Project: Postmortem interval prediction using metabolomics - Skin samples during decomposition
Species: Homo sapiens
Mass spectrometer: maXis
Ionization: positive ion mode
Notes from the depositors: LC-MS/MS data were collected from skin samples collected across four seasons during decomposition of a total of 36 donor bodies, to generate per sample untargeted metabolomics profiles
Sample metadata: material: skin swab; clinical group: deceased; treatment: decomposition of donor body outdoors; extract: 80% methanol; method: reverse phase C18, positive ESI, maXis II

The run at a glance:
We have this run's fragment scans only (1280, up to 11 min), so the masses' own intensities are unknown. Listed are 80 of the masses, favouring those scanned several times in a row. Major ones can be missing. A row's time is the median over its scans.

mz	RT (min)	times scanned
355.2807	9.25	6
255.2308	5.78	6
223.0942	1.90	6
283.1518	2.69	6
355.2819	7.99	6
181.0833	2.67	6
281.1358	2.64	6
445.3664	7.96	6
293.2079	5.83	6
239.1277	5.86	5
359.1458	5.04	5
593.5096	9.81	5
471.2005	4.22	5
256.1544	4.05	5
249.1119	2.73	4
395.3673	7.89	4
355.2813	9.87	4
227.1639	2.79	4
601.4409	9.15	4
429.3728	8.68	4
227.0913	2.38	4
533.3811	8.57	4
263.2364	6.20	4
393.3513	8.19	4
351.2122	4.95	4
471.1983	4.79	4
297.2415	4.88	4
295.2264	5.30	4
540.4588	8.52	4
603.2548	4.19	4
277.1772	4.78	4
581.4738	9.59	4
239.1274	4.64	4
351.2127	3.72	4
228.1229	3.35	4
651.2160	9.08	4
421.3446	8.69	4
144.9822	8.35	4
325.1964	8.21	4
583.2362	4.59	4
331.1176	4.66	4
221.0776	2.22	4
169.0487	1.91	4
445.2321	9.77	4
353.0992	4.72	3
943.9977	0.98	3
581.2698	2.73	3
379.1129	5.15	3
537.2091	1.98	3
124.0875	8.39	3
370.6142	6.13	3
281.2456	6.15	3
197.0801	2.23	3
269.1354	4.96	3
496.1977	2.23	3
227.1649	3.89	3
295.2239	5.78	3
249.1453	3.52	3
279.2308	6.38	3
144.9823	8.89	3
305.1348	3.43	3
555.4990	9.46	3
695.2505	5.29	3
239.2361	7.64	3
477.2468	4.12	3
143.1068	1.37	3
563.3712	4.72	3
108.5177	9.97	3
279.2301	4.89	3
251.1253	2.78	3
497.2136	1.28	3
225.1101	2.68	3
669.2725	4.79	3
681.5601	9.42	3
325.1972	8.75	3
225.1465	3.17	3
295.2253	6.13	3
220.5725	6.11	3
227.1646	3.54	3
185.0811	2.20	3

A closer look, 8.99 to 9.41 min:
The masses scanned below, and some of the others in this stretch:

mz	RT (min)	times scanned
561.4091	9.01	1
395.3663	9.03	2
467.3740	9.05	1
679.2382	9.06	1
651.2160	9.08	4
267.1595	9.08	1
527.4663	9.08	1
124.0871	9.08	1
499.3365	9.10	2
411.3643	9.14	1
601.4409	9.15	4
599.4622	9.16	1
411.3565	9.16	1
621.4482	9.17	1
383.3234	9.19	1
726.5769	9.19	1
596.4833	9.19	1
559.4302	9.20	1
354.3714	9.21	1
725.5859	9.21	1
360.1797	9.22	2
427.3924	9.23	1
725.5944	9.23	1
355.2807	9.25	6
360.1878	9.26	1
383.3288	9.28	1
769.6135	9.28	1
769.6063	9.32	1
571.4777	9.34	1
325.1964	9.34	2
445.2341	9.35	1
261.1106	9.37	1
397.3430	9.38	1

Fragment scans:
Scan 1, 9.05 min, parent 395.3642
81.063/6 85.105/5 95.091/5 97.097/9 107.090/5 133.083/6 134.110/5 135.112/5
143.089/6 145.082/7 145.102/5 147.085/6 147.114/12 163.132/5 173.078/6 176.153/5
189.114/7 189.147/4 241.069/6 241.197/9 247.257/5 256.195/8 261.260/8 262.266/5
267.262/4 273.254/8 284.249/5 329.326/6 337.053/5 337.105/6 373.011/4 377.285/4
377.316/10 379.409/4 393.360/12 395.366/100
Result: Best ion formula, uncertain: C29H47+. A better scan would help confirm this.

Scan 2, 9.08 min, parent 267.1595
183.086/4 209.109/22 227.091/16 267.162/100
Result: Best ion formula, uncertain: C15H23O4+. A better scan would help confirm this.

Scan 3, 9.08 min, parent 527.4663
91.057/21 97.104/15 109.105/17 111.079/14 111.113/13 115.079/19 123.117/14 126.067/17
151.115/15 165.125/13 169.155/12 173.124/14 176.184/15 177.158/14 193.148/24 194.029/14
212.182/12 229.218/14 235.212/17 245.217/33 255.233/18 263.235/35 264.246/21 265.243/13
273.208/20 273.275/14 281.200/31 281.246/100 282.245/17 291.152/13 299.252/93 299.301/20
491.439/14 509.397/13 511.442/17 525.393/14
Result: Best ion formula, uncertain: C32H63O5+. Some main peaks are unassigned, so the spectrum may be mixed.

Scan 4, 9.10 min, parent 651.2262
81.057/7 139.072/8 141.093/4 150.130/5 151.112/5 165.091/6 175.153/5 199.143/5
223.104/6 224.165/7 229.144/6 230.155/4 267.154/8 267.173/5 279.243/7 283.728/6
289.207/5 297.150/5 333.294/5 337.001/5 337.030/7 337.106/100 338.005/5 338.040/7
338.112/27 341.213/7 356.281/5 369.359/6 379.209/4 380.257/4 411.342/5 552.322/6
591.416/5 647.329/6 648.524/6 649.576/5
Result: Best ion formula, uncertain: C36H36NaO10+. A better scan would help confirm this. Estimated probability 0.88.
Peak formulas, by exact mass: 139.072 C6H12NaO2+; 141.093 C8H13O2+; 151.112 C10H15O+; 165.091 C10H13O2+; 229.144 C12H21O4+; 297.150 C19H21O3+

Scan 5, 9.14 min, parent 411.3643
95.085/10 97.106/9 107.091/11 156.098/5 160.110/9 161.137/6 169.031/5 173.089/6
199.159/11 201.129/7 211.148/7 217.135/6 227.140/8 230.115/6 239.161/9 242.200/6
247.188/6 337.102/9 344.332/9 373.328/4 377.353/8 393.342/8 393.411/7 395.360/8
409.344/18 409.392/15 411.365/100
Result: Best ion formula, uncertain: C29H47O+. A better scan would help confirm this.

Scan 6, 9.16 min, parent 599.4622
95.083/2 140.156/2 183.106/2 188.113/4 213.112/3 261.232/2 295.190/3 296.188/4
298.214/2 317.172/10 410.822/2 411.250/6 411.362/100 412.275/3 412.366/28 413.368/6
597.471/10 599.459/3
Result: Ion C38H63O5+, likely [M+H]+ of C38H62O5; structure open. Estimated probability 0.70.
Candidates for C38H62O5 [M+H]+, with the chance of each: CCC(CCC(C)C1CCC2C3C(=O)C=C4CC(OC(=O)CCCCCCCC(=O)O)CCC4(C)C3CCC12C)C(C)C (in silico), p=0.15; other, p=0.85
Peak formulas, by exact mass: 317.172 C19H25O4+; 411.362 C29H47O+

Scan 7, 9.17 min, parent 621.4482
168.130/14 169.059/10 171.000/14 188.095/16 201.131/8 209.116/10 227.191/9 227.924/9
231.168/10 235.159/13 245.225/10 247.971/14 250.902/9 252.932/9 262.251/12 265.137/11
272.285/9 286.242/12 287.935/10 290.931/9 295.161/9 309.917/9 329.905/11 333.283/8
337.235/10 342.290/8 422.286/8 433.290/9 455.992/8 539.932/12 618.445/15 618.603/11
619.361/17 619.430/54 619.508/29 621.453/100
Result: Elutes with scan 6, and together they fit one molecule, C38H62O5, as [M+H]+ there and [M+Na]+ here. So this ion is probably C38H62NaO5+.

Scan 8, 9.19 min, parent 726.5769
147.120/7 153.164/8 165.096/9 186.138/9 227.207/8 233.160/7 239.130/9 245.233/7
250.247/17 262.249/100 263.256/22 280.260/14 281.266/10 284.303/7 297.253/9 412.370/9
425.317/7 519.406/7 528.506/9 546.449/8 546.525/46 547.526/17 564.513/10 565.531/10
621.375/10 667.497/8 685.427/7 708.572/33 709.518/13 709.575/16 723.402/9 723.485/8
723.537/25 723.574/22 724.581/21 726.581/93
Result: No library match. Formula: undetermined. Losses from the precursor: H2O to 708.572. By mass alone: 153.164 C11H21+.

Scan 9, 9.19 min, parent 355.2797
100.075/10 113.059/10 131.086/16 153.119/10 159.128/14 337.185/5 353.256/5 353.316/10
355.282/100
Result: Best ion formula, uncertain: C21H39O4+. A better scan would help confirm this.

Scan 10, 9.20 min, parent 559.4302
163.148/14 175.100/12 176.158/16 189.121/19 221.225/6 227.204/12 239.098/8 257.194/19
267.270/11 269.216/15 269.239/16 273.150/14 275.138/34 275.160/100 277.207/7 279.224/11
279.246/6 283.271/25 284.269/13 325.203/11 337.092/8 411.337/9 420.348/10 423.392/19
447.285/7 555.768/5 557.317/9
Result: Best ion formula, uncertain: C35H59O5+. A better scan would help confirm this. Some main peaks are unassigned, so the spectrum may be mixed.

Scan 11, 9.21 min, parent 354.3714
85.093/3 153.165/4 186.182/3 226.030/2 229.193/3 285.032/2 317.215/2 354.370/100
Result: Best ion formula, uncertain: C23H48NO+. A better scan would help confirm this.

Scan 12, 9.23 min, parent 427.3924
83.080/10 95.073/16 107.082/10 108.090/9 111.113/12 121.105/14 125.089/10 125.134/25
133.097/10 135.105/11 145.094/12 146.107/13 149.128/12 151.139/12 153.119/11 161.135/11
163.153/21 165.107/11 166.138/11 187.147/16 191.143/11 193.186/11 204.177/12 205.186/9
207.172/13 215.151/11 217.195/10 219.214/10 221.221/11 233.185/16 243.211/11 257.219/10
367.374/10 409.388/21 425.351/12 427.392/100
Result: Best ion formula, uncertain: C30H51O+. Some main peaks are unassigned, so the spectrum may be mixed.

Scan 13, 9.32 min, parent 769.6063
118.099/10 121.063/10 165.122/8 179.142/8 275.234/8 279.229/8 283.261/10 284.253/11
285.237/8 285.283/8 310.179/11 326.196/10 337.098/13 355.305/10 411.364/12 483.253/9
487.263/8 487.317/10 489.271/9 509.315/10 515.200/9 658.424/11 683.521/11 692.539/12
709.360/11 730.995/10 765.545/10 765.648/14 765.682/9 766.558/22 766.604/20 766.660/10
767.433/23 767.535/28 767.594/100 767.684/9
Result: Best ion formula, uncertain: C43H86NaO9+. This ion alone may not settle the call.

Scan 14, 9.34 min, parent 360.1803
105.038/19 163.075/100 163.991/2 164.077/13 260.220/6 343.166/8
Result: [M+NH4]+ of C20H22O5; probably Di(propylene glycol) dibenzoate, CC(COCC(C)OC(=O)c1ccccc1)OC(=O)c1ccccc1 or a near isomer. Estimated probability 0.79. Likely class: Benzene and substituted derivatives. A better scan would help confirm this.
Candidates for C20H22O5 [M+NH4]+, with the chance of each: Di(propylene glycol) dibenzoate, CC(COCC(C)OC(=O)c1ccccc1)OC(=O)c1ccccc1, p=0.46; 2-(2-benzoyloxypropoxy)propyl benzoate, CC(COC(=O)c1ccccc1)OCC(C)OC(=O)c1ccccc1, p=0.19; 2-(1-benzoyloxypropan-2-yloxy)propyl benzoate, CC(COC(=O)c1ccccc1)OC(C)COC(=O)c1ccccc1, p=0.09; 3-(3-benzoyloxypropoxy)propyl benzoate, O=C(OCCCOCCCOC(=O)c1ccccc1)c1ccccc1, p=0.08; other, p=0.18
Peak formulas, by exact mass: 163.075 C10H11O2+

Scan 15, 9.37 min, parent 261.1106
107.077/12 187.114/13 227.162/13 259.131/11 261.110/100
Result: Best ion formula, uncertain: C13H18NaO4+. This ion alone may not settle the call.

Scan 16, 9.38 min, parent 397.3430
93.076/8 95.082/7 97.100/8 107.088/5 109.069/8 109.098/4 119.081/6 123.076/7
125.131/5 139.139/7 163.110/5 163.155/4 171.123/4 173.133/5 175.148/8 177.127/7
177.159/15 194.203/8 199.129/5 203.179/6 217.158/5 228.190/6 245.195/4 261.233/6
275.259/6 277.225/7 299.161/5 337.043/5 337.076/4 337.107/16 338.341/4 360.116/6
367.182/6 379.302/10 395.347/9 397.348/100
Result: Best ion formula, uncertain: C28H45O+. A better scan would help confirm this.

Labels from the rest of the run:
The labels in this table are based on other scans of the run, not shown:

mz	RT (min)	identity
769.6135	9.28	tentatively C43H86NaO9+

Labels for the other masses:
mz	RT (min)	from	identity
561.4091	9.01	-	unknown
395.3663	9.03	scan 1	tentatively C29H47+
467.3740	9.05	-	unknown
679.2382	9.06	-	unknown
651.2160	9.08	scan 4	tentatively C36H36NaO10+
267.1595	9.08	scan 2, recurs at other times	tentatively C15H23O4+ (perhaps background, or a peak's tail)
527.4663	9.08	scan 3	tentatively C32H63O5+ (the spectrum may be mixed)
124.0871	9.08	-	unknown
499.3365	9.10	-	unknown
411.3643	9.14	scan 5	tentatively C29H47O+
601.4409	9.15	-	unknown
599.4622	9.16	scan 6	probably C38H62O5 [M+H]+
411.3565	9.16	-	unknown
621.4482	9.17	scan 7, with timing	probably [M+Na]+ of the molecule that gives 599.4622 (C38H62O5)
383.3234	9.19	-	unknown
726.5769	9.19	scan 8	unknown
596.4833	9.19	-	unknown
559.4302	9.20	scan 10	tentatively C35H59O5+ (the spectrum may be mixed)
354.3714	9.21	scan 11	tentatively C23H48NO+
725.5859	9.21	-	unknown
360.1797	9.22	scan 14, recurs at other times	likely Di(propylene glycol) dibenzoate or an isomer, C20H22O5 [M+NH4]+, usually a lab contaminant (perhaps background, or a peak's tail)
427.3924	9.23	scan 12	tentatively C30H51O+ (the spectrum may be mixed)
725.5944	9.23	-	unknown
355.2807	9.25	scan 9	tentatively C21H39O4+
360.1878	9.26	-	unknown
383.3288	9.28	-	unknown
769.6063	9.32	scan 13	tentatively C43H86NaO9+
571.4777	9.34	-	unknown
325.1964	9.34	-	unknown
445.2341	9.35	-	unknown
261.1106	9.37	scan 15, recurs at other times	tentatively C13H18NaO4+ (perhaps background, or a peak's tail)
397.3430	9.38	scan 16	tentatively C28H45O+

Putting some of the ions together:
- At 9.16 min, 2 masses probably come from one molecule, C38H62O5: 599.4622 [M+H]+ and 621.4482 [M+Na]+.